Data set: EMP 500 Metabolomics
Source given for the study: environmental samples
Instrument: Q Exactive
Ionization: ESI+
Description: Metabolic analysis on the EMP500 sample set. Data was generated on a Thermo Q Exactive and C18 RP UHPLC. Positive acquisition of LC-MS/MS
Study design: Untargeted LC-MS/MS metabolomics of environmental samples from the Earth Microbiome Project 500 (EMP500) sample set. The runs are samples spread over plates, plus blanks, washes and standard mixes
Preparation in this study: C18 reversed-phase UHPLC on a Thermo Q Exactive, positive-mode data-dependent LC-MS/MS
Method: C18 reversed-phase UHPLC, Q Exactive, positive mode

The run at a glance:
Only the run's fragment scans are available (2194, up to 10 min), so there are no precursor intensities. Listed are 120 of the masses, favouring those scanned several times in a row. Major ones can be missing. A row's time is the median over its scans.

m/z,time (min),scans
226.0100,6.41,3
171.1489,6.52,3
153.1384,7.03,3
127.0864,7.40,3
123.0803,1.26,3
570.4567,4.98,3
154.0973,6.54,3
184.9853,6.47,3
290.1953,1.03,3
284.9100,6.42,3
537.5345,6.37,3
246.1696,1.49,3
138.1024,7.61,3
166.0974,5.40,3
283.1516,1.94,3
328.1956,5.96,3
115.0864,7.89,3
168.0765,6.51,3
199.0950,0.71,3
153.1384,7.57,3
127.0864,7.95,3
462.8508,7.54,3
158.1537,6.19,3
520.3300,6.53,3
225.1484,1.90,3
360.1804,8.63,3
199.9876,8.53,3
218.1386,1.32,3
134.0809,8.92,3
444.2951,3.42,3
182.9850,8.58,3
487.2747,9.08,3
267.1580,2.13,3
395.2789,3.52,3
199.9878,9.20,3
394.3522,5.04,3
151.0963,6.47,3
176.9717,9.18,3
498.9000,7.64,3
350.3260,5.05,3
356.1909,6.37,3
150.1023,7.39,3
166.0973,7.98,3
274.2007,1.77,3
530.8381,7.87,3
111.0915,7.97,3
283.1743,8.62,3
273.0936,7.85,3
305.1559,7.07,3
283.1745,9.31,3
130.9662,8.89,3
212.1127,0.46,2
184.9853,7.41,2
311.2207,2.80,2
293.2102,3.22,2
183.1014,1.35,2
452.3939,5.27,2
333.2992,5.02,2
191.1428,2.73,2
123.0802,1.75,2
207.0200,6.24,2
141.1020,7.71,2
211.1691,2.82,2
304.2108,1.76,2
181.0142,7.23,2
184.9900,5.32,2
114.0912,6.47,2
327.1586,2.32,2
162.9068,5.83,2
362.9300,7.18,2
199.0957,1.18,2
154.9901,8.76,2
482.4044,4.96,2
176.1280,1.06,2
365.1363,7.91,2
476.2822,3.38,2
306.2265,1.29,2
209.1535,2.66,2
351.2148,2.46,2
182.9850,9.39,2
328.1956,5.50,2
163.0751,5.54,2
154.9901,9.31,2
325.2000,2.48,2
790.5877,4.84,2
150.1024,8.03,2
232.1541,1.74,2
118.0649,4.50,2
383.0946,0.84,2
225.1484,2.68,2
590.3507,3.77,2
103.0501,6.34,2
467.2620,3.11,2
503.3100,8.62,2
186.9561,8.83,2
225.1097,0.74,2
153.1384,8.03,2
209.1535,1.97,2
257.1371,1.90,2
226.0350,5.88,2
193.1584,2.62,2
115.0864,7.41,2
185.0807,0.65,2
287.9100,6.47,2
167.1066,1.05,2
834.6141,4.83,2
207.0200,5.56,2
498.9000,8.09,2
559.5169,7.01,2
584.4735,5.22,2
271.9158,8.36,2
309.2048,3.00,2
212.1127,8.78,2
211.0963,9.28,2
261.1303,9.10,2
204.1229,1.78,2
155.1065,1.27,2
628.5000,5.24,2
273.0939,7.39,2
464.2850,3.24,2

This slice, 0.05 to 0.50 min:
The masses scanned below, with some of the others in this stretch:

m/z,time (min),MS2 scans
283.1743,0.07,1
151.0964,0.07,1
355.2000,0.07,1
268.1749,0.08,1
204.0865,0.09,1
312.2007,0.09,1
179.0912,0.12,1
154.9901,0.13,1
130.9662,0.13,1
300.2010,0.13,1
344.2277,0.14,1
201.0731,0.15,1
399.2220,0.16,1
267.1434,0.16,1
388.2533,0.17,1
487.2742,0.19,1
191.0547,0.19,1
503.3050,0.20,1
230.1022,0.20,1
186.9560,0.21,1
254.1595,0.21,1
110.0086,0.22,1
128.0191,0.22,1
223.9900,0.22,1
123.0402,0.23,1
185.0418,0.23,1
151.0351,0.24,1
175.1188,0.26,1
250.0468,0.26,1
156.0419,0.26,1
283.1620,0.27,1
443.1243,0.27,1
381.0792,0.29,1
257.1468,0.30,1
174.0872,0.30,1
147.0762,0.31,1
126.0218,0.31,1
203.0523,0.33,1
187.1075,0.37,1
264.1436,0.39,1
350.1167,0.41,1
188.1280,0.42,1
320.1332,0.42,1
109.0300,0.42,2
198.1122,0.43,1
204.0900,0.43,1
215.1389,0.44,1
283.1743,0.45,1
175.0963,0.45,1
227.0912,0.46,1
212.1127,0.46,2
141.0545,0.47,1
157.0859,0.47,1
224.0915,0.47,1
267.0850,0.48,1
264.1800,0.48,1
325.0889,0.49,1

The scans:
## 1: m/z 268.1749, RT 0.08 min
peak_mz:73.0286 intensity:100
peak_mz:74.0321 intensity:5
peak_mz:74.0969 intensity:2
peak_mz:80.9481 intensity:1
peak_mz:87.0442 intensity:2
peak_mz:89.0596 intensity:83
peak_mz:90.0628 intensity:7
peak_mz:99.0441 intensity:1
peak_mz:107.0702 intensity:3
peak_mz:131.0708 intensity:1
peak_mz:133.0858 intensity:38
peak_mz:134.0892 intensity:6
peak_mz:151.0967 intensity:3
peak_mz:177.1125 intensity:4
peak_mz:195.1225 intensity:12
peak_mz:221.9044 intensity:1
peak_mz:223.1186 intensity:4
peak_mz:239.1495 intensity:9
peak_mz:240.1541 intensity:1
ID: Likely formula C11H22O6 ([M+NH4]+, ion C11H26NO6+). Confidence 0.99.
Peak assignments: 239.1495 C10H23O6+ (CH3N lost) | 195.1225 C8H19O5+ (C3H7NO lost) | 177.1125 C8H17O4+ (C3H9NO2 lost) | 133.0858 C6H13O3+ | 89.0596 C4H9O2+ | 73.0286 C3H5O2+
Chance of each structure for C11H22O6 [M+NH4]+: CCOCCOCCOCCOCCOC=O (in silico): 0.10 | 3-[2-[2-[2-(2-hydroxyethoxy)ethoxy]ethoxy]ethoxy]propanal, O=CCCOCCOCCOCCOCCO: 0.09 | 2-[2-[2-[2-(oxiran-2-ylmethoxy)ethoxy]ethoxy]ethoxy]ethanol, OCCOCCOCCOCCOCC1CO1: 0.04 | not listed: 0.77

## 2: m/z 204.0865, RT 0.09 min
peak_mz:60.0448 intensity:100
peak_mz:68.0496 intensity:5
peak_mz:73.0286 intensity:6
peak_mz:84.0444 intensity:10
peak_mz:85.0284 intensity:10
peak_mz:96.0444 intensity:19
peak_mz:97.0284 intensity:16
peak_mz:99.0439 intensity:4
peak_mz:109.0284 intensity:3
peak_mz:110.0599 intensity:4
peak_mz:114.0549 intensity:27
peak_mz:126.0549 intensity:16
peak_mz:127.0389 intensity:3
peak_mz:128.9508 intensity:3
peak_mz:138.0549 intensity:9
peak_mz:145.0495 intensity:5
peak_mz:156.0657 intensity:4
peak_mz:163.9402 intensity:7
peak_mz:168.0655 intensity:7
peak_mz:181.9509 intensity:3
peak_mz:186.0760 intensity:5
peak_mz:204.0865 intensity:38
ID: Ion formula C8H14NO5+; adduct and structure open. Confidence 1.00. Likely class: Organooxygen compounds.
Peak assignments: 204.0865 C8H14NO5+ precursor | 186.0760 C8H12NO4+ (H2O lost) | 168.0655 C8H10NO3+ (2 H2O lost) | 145.0495 C6H9O4+ (C2H5NO lost) | 138.0549 C7H8NO2+ | 126.0549 C6H8NO2+ (C2H6O3 lost) | 114.0549 C5H8NO2+ (C3H6O3 lost) | 110.0599 C6H8NO+ (C2H6O4 lost) | 99.0439 C5H7O2+ | 97.0284 C5H5O2+ | 96.0444 C5H6NO+ | 85.0284 C4H5O2+ | 84.0444 C4H6NO+ | 73.0286 C3H5O2+ | 68.0496 C4H6N+ | 60.0448 C2H6NO+

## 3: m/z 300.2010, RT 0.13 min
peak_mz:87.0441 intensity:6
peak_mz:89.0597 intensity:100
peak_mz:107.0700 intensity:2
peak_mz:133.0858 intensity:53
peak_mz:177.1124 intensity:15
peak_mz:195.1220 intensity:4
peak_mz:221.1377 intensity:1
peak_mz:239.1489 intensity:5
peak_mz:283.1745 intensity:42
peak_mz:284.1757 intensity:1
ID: Hexaethylene glycol, OCCOCCOCCOCCOCCOCCO; C12H26O7, [M+NH4]+. No standard was run. Confidence 0.95. Likely class: Organooxygen compounds.
Peak assignments: 283.1745 C12H27O7+ (NH3 lost) | 239.1489 C10H23O6+ (piece *OCCOCCOCCOCCOCCO) | 133.0858 C6H13O3+ (piece *CCOCCOCCO) | 89.0597 C4H9O2+ (piece *CCOCCO) | 87.0441 C4H7O2+
Chance of each structure for C12H26O7 [M+NH4]+: Hexaethylene glycol, OCCOCCOCCOCCOCCOCCO: 0.95 | not listed: 0.05

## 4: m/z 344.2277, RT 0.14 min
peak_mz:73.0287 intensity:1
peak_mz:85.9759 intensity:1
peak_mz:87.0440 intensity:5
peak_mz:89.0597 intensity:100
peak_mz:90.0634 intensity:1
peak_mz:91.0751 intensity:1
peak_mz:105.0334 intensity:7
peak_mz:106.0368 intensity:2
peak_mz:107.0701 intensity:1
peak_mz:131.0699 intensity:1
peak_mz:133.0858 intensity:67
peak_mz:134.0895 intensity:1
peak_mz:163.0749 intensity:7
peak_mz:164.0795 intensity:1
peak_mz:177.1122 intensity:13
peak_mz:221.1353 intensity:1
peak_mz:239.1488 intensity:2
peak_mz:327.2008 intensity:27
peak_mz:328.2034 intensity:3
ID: heptaethylene glycol, OCCOCCOCCOCCOCCOCCOCCO; C14H30O8, [M+NH4]+. No standard was run. Confidence 0.96. Likely class: Organooxygen compounds.
Peak assignments: 327.2008 C14H31O8+ (NH3 lost) | 177.1122 C8H17O4+ (piece *CCOCCOCCOCCO) | 163.0749 C10H11O2+ | 133.0858 C6H13O3+ (piece *CCOCCOCCO) | 105.0334 C7H5O+ | 89.0597 C4H9O2+ (piece *CCOCCO) | 87.0440 C4H7O2+
Chance of each structure for C14H30O8 [M+NH4]+: heptaethylene glycol, OCCOCCOCCOCCOCCOCCOCCO: 0.96 | not listed: 0.04

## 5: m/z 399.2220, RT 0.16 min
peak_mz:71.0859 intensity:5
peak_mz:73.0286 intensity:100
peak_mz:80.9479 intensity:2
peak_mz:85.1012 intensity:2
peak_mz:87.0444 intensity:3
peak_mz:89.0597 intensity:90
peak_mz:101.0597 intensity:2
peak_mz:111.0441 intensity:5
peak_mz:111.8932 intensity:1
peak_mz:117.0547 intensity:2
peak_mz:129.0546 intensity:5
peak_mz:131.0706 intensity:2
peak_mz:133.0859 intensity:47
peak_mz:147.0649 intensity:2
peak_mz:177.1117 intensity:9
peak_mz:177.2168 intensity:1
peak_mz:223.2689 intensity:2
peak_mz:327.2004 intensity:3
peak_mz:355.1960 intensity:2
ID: Likely formula C17H34O10 ([M+H]+, ion C17H35O10+). Confidence 0.93.
Peak assignments: 177.1117 C8H17O4+ | 133.0859 C6H13O3+ | 129.0546 C6H9O3+ | 111.0441 C6H7O2+ | 89.0597 C4H9O2+ | 73.0286 C3H5O2+ | 71.0859 C5H11+
Chance of each structure for C17H34O10 [M+H]+: O=COCCOCCOCCOCCOCCOCCOCCOCCO (in silico): 0.17 | O=C(O)CCOCCOCCOCCOCCOCCOCCOCCO: 0.15 | not listed: 0.68

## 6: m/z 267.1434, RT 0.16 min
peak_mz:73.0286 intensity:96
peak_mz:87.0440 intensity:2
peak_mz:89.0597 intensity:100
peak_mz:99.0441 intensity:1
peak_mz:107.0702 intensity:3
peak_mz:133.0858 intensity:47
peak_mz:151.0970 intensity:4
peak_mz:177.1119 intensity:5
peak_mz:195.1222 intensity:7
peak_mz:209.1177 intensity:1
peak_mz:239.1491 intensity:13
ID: Likely formula C11H22O7 ([M+H]+, ion C11H23O7+). Confidence 0.99. Likely class: Carboxylic acids and derivatives.
Peak assignments: 239.1491 C10H23O6+ (CO lost) | 195.1222 C8H19O5+ (C3H4O2 lost) | 177.1119 C8H17O4+ (C3H6O3 lost) | 151.0970 C6H15O4+ | 133.0858 C6H13O3+ | 89.0597 C4H9O2+ | 73.0286 C3H5O2+
Chance of each structure for C11H22O7 [M+H]+: O=COCCOCCOCCOCCOCCO (in silico): 0.22 | not listed: 0.78

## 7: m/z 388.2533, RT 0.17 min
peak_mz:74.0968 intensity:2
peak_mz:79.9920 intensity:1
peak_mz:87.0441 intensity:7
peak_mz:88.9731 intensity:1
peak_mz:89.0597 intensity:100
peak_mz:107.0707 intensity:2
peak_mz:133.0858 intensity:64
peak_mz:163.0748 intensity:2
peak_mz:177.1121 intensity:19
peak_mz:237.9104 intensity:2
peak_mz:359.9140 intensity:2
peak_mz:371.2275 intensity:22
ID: Octaethylene glycol, OCCOCCOCCOCCOCCOCCOCCOCCO; C16H34O9, [M+NH4]+. No standard was run. Confidence 0.90. Likely class: Organooxygen compounds.
Peak assignments: 371.2275 C16H35O9+ (NH3 lost) | 177.1121 C8H17O4+ (piece *CCOCCOCCOCCO) | 133.0858 C6H13O3+ (piece *CCOCCOCCO) | 89.0597 C4H9O2+ (piece *CCOCCO) | 87.0441 C4H7O2+
Chance of each structure for C16H34O9 [M+NH4]+: Octaethylene glycol, OCCOCCOCCOCCOCCOCCOCCOCCO: 0.90 | not listed: 0.10

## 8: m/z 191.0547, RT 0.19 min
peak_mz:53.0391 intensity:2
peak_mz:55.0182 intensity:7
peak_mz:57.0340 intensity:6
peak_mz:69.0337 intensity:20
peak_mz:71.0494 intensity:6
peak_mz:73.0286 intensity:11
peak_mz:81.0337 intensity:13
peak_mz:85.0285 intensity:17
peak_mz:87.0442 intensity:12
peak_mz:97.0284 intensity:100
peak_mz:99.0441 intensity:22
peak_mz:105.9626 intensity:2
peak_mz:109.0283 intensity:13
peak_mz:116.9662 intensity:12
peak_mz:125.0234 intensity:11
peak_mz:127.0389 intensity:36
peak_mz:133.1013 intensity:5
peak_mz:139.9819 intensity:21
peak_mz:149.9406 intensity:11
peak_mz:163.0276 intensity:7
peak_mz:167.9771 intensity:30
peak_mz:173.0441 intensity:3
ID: Ion formula C7H11O6+; adduct and structure open. Confidence 0.99.
Peak assignments: 127.0389 C6H7O3+ (CH2O2 + H2O lost) | 125.0234 C6H5O3+ | 109.0283 C6H5O2+ | 99.0441 C5H7O2+ (C2H4O4 lost) | 97.0284 C5H5O2+ (C2H6O4 lost) | 87.0442 C4H7O2+ | 85.0285 C4H5O2+ | 81.0337 C5H5O+ | 73.0286 C3H5O2+ | 71.0494 C4H7O+ | 69.0337 C4H5O+ | 57.0340 C3H5O+ | 55.0182 C3H3O+

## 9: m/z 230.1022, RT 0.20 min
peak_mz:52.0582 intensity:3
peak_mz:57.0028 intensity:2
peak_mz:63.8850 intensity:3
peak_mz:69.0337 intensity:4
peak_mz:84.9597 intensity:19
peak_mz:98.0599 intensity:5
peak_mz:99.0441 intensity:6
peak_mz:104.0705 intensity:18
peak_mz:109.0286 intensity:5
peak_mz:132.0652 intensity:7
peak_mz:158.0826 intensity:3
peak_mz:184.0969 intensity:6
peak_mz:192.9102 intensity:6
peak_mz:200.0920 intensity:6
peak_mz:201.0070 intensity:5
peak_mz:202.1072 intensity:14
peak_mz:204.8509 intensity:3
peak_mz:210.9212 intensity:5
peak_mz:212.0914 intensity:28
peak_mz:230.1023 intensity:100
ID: Ion formula C10H16NO5+; adduct and structure open. Confidence 0.99.
Peak assignments: 230.1023 C10H16NO5+ precursor | 212.0914 C10H14NO4+ (H2O lost) | 202.1072 C9H16NO4+ (CO lost) | 200.0920 C9H14NO4+ (CH2O lost) | 184.0969 C9H14NO3+ (CH2O2 lost) | 132.0652 C5H10NO3+ (C5H6O2 lost) | 109.0286 C6H5O2+ | 104.0705 C4H10NO2+ | 99.0441 C5H7O2+ | 98.0599 C5H8NO+ | 69.0337 C4H5O+

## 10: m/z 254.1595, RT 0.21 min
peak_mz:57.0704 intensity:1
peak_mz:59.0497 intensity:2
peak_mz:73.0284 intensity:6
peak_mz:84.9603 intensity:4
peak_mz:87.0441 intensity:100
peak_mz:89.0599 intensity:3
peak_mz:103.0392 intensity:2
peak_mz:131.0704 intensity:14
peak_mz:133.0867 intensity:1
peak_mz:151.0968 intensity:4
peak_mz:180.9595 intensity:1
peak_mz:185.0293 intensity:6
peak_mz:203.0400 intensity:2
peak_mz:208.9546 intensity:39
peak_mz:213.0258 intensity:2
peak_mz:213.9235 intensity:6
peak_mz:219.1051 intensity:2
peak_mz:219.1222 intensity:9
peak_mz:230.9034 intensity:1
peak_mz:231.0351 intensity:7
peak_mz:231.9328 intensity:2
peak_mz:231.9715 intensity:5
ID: Likely formula C10H20O6 ([M+NH4]+, ion C10H24NO6+). Confidence 0.97.
Peak assignments: 219.1222 C10H19O5+ (H2O + NH3 lost) | 131.0704 C6H11O3+ | 87.0441 C4H7O2+ | 73.0284 C3H5O2+

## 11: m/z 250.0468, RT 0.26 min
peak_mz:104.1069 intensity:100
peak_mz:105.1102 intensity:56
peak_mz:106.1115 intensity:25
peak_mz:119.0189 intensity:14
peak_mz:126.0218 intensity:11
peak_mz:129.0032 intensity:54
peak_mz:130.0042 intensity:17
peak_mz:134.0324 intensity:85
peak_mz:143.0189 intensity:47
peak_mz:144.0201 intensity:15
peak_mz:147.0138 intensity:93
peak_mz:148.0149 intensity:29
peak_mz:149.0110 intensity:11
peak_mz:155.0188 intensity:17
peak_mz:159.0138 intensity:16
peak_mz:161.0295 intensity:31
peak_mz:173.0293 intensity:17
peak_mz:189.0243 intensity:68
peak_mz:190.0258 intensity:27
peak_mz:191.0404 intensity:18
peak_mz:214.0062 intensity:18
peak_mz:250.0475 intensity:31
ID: Unknown.

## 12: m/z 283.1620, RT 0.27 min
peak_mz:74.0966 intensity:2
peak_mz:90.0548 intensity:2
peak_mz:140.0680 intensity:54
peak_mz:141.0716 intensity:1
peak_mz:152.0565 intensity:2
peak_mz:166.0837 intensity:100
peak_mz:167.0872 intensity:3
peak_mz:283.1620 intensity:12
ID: Likely formula C12H24N2O4 ([M+Na]+, ion C12H24N2NaO4+). Confidence 0.81. Likely class: Carboxylic acids and derivatives. This ion alone may not settle the call.
Peak assignments: 283.1620 C12H24N2NaO4+ precursor | 166.0837 C7H13NNaO2+ | 140.0680 C5H11NNaO2+

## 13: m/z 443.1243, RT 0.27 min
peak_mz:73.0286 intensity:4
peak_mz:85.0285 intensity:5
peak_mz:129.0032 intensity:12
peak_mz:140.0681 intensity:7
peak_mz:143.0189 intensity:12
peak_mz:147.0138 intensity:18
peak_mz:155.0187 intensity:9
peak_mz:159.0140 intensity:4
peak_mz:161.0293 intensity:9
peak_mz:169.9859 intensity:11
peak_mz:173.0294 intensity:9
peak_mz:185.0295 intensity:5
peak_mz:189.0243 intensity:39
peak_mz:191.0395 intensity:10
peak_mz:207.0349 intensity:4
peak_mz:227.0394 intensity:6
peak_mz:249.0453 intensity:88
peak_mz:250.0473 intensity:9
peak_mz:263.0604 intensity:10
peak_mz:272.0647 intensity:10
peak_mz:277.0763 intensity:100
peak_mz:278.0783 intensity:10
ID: Mass differences fit C6H12O6 to 263.0604. Low-mass fragments fit 85.0285 C4H5O2+.

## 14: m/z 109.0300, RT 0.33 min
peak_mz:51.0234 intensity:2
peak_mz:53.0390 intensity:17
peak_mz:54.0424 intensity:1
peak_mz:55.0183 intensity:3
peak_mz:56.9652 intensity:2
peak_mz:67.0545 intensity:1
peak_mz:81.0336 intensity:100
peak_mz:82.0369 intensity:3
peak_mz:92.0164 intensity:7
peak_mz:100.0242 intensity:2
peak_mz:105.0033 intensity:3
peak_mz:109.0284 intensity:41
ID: Ion formula C6H5O2+; adduct and structure open. Confidence 0.92.
Peak assignments: 109.0284 C6H5O2+ precursor | 81.0336 C5H5O+ (CO lost) | 53.0390 C4H5+ (C2O2 lost)
Chance of each structure for C6H4O2 [M+H]+: 1,2-Benzoquinone, O=C1C=CC=CC1=O: 0.09 | 5-oxocyclopenta-1,3-diene-1-carbaldehyde, O=CC1=CC=CC1=O: 0.04 | not listed: 0.87

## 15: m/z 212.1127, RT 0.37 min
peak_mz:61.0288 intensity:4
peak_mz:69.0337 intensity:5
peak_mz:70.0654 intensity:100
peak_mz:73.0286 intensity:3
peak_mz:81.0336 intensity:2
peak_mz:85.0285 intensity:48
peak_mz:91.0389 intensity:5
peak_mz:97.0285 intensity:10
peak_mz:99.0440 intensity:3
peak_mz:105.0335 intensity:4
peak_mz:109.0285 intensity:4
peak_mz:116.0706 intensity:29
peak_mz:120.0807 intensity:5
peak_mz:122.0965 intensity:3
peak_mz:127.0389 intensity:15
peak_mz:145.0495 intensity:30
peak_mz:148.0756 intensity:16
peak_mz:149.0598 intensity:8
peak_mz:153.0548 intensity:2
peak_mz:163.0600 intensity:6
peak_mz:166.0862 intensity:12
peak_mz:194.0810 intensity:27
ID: Ion formula C7H18NO6+; adduct and structure open. Confidence 0.99.
Peak assignments: 163.0600 C6H11O5+ | 145.0495 C6H9O4+ | 127.0389 C6H7O3+ | 105.0335 C7H5O+ | 97.0285 C5H5O2+ | 91.0389 C3H7O3+ | 85.0285 C4H5O2+ | 69.0337 C4H5O+

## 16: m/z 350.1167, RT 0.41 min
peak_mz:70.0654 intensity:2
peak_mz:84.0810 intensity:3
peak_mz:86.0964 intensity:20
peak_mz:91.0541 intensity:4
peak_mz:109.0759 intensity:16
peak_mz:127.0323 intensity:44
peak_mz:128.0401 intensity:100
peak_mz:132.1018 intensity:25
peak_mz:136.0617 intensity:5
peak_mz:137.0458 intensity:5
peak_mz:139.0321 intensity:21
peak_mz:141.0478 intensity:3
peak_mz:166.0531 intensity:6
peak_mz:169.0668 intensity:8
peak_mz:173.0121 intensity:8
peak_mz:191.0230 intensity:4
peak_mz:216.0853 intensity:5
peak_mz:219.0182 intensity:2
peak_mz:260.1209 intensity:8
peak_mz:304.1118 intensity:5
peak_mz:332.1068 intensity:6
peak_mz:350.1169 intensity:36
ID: Likely formula C16H19N3O4S ([M+H]+, ion C16H20N3O4S+). Confidence 0.74. Likely class: Carboxylic acids and derivatives.
Peak assignments: 350.1169 C16H20N3O4S+ precursor | 332.1068 C16H18N3O3S+ (H2O lost) | 304.1118 C15H18N3O2S+ (CH2O2 lost) | 260.1209 C14H18N3S+ (C2H2O4 lost) | 166.0531 C5H12NO3S+ | 139.0321 C6H7N2S+ | 132.1018 C6H14NO2+ | 127.0323 C5H7N2S+ | 109.0759 C6H9N2+ | 91.0541 C7H7+ | 86.0964 C5H12N+

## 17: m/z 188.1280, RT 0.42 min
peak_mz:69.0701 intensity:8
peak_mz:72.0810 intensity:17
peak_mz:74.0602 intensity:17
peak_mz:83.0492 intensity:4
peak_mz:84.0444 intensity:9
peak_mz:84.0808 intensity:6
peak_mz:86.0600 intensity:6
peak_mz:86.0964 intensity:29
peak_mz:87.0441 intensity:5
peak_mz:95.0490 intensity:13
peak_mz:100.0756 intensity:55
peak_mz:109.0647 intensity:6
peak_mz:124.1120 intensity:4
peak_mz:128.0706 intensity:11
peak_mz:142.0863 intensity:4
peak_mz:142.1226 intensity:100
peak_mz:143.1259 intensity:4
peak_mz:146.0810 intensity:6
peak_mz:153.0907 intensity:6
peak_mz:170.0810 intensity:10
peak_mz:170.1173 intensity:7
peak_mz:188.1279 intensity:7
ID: Likely formula C9H17NO3 ([M+H]+, ion C9H18NO3+). Confidence 0.93. Likely class: Carboxylic acids and derivatives.
Peak assignments: 188.1279 C9H18NO3+ precursor | 170.1173 C9H16NO2+ (H2O lost) | 153.0907 C9H13O2+ (H2O + NH3 lost) | 146.0810 C6H12NO3+ (C3H6 lost) | 142.1226 C8H16NO+ (CH2O2 lost) | 128.0706 C6H10NO2+ (C3H8O lost) | 109.0647 C7H9O+ | 100.0756 C5H10NO+ (C4H8O2 lost) | 95.0490 C6H7O+ | 87.0441 C4H7O2+ | 86.0964 C5H12N+ | 86.0600 C4H8NO+ | 84.0808 C5H10N+ | 84.0444 C4H6NO+ | 83.0492 C5H7O+ | 74.0602 C3H8NO+ | 72.0810 C4H10N+ | 69.0701 C5H9+
Chance of each structure for C9H17NO3 [M+H]+: 4-methyl-2-(propanoylamino)pentanoic acid, CCC(=O)NC(CC(C)C)C(=O)O: 0.05 | 4-methyl-2-(2-oxopropylamino)pentanoic acid, CC(=O)CNC(CC(C)C)C(=O)O: 0.05 | 3-methyl-2-(propanoylamino)pentanoic acid, CCC(=O)NC(C(=O)O)C(C)CC (in silico): 0.04 | not listed: 0.86

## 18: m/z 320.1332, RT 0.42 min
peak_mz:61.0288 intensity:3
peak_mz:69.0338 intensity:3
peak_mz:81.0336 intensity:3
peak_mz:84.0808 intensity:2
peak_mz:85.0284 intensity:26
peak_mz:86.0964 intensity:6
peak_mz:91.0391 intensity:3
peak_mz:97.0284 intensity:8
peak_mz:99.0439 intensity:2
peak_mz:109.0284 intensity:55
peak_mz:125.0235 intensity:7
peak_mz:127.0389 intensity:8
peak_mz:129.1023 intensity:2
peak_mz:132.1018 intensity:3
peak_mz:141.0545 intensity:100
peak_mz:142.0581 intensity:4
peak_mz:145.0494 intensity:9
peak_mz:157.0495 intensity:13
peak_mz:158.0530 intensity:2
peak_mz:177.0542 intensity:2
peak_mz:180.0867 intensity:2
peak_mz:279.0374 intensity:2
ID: Ion formula C13H22NO8+; adduct and structure open. Confidence 1.00. Likely class: Organooxygen compounds.
Peak assignments: 157.0495 C7H9O4+ | 145.0494 C6H9O4+ | 141.0545 C7H9O3+ | 127.0389 C6H7O3+ | 125.0235 C6H5O3+ | 109.0284 C6H5O2+ | 97.0284 C5H5O2+ | 85.0284 C4H5O2+

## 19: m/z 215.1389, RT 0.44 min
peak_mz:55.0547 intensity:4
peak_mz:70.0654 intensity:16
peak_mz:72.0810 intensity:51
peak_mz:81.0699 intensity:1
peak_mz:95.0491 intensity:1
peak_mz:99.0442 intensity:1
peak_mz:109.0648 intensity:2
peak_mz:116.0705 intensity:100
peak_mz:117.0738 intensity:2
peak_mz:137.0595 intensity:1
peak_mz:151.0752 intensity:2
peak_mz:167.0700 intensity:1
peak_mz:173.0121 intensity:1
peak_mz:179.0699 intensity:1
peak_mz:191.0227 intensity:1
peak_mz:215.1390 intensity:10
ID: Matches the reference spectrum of Valylproline. Formula C10H18N2O3, ion [M+H]+, structure CC(C)C(N)C(=O)N1CCCC1C(=O)O. (Organic acids and derivatives / Carboxylic acids and derivatives).
Peak assignments: 215.1390 C10H19N2O3+ precursor | 116.0705 C5H10NO2+ (piece *N1CCCC1C(=O)O) | 72.0810 C4H10N+ valine immonium | 70.0654 C4H8N+ pyrrolinium (proline/pyrrolidine immonium) | 55.0547 C4H7+

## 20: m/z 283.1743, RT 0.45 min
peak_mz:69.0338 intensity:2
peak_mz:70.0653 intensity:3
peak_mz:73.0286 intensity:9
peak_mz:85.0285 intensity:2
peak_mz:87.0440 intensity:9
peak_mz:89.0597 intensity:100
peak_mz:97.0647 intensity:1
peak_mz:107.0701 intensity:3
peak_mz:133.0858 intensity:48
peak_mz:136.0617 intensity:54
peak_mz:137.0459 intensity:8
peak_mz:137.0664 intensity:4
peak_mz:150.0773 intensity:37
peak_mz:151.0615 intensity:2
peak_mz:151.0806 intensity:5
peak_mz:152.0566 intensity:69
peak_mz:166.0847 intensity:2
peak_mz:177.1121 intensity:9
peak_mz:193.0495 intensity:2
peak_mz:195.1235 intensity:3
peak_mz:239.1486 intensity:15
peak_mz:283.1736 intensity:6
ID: Ion formula C12H27O7+; adduct and structure open. Confidence 1.00. Likely class: Organooxygen compounds. May be an in-source fragment.
Peak assignments: 283.1736 C12H27O7+ precursor | 239.1486 C10H23O6+ (C2H4O lost) | 177.1121 C8H17O4+ | 133.0858 C6H13O3+ | 89.0597 C4H9O2+ | 87.0440 C4H7O2+ | 73.0286 C3H5O2+

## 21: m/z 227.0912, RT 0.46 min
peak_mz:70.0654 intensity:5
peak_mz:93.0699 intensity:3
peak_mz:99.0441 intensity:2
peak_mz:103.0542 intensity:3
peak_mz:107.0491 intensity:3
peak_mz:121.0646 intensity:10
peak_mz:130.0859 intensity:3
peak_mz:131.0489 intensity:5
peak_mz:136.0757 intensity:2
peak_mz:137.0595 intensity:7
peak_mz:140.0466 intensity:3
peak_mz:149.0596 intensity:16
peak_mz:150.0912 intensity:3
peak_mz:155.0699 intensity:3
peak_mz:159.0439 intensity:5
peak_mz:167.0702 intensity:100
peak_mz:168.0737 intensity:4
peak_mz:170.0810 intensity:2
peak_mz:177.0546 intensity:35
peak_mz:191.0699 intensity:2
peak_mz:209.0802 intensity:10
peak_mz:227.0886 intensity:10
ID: Likely formula C11H14O5 ([M+H]+, ion C11H15O5+). Confidence 0.98.
Peak assignments: 227.0886 C11H15O5+ precursor | 209.0802 C11H13O4+ (H2O lost) | 177.0546 C10H9O3+ | 167.0702 C9H11O3+ (C2H4O2 lost) | 159.0439 C10H7O2+ | 149.0596 C9H9O2+ (C2H6O3 lost) | 137.0595 C8H9O2+ (C3H6O3 lost) | 131.0489 C9H7O+ | 121.0646 C8H9O+

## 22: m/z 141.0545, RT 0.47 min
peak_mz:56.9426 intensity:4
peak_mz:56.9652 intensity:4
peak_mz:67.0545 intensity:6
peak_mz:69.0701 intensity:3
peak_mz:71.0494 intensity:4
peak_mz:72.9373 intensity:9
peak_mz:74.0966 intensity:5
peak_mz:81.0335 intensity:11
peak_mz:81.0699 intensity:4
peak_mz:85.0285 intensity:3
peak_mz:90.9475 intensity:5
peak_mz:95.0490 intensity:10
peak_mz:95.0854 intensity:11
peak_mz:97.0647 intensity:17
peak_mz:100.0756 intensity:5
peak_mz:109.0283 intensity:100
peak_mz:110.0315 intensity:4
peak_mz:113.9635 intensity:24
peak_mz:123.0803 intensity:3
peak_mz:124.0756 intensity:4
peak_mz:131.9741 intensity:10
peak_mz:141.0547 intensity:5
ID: Likely formula C7H8O3 ([M+H]+, ion C7H9O3+). Confidence 0.98.
Peak assignments: 141.0547 C7H9O3+ precursor | 109.0283 C6H5O2+ (CH4O lost) | 97.0647 C6H9O+ (CO2 lost) | 95.0490 C6H7O+ (CH2O2 lost) | 81.0335 C5H5O+ (C2H4O2 lost) | 67.0545 C5H7+ (C2H2O3 lost)
Chance of each structure for C7H8O3 [M+H]+: 2-Methoxyhydroquinone, COc1cc(O)ccc1O: 0.27 | 3-Methoxycatechol, COc1cccc(O)c1O: 0.05 | 4-methoxybenzene-1,3-diol, COc1ccc(O)cc1O: 0.05 | 2-methoxyresorcinol, COc1c(O)cccc1O: 0.04 | methyl (2E,4E)-6-oxohexa-2,4-dienoate, COC(=O)C=CC=CC=O: 0.04 | not listed: 0.55

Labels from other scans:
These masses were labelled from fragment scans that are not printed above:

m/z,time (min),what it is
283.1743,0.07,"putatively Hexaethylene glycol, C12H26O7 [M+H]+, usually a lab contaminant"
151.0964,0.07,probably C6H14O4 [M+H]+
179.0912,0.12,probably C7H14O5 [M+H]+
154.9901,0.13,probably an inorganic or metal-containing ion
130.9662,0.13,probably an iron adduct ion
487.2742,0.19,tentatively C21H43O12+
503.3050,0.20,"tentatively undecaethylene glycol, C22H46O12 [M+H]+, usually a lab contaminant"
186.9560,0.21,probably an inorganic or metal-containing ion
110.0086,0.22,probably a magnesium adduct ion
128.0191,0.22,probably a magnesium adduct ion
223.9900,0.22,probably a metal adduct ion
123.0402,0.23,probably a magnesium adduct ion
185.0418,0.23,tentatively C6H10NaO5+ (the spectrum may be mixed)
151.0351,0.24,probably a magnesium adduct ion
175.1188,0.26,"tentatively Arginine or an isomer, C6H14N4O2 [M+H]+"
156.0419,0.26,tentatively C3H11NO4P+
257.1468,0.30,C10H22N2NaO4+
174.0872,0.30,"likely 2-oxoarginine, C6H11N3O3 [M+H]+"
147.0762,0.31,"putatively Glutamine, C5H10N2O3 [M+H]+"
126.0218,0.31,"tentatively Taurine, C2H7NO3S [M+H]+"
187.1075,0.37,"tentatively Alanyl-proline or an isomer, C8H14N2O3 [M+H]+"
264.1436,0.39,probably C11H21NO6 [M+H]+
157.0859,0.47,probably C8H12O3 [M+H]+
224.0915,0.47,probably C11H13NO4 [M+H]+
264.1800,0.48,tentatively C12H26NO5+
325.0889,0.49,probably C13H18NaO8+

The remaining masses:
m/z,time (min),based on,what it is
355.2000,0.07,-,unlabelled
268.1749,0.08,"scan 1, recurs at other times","probably C11H22O6 [M+NH4]+ (perhaps background, or a peak's tail)"
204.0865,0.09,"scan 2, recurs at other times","C8H14NO5+ (perhaps background, or a peak's tail)"
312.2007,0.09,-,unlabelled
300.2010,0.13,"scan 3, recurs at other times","Hexaethylene glycol, C12H26O7 [M+NH4]+, usually a lab contaminant (perhaps background, or a peak's tail)"
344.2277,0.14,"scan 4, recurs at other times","heptaethylene glycol, C14H30O8 [M+NH4]+, usually a lab contaminant (perhaps background, or a peak's tail)"
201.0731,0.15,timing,probably [M+Na]+ of the molecule that gives 179.0912 (C7H14O5)
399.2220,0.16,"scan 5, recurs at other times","probably C17H34O10 [M+H]+ (perhaps background, or a peak's tail)"
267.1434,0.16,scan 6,probably C11H22O7 [M+H]+
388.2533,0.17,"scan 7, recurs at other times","Octaethylene glycol, C16H34O9 [M+NH4]+, usually a lab contaminant (perhaps background, or a peak's tail)"
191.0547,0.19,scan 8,C7H11O6+
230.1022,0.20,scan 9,C10H16NO5+
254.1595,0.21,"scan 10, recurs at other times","probably C10H20O6 [M+NH4]+ (perhaps background, or a peak's tail)"
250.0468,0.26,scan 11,unlabelled
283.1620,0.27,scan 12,probably C12H24N2O4 [M+Na]+
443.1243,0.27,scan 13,unlabelled
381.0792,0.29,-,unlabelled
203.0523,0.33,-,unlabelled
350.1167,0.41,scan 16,probably C16H19N3O4S [M+H]+
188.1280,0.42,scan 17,probably C9H17NO3 [M+H]+
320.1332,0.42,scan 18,C13H22NO8+
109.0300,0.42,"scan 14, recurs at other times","C6H5O2+ (perhaps background, or a peak's tail)"
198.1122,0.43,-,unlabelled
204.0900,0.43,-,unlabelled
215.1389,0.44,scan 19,"putatively Valylproline, C10H18N2O3 [M+H]+"
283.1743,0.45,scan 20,C12H27O7+
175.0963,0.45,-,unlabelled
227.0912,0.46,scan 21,probably C11H14O5 [M+H]+
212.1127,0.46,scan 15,C7H18NO6+
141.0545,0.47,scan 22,probably C7H8O3 [M+H]+
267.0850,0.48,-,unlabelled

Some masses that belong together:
- At 0.12 min, 2 masses probably come from one molecule, C7H14O5: 179.0912 [M+H]+ and 201.0731 [M+Na]+.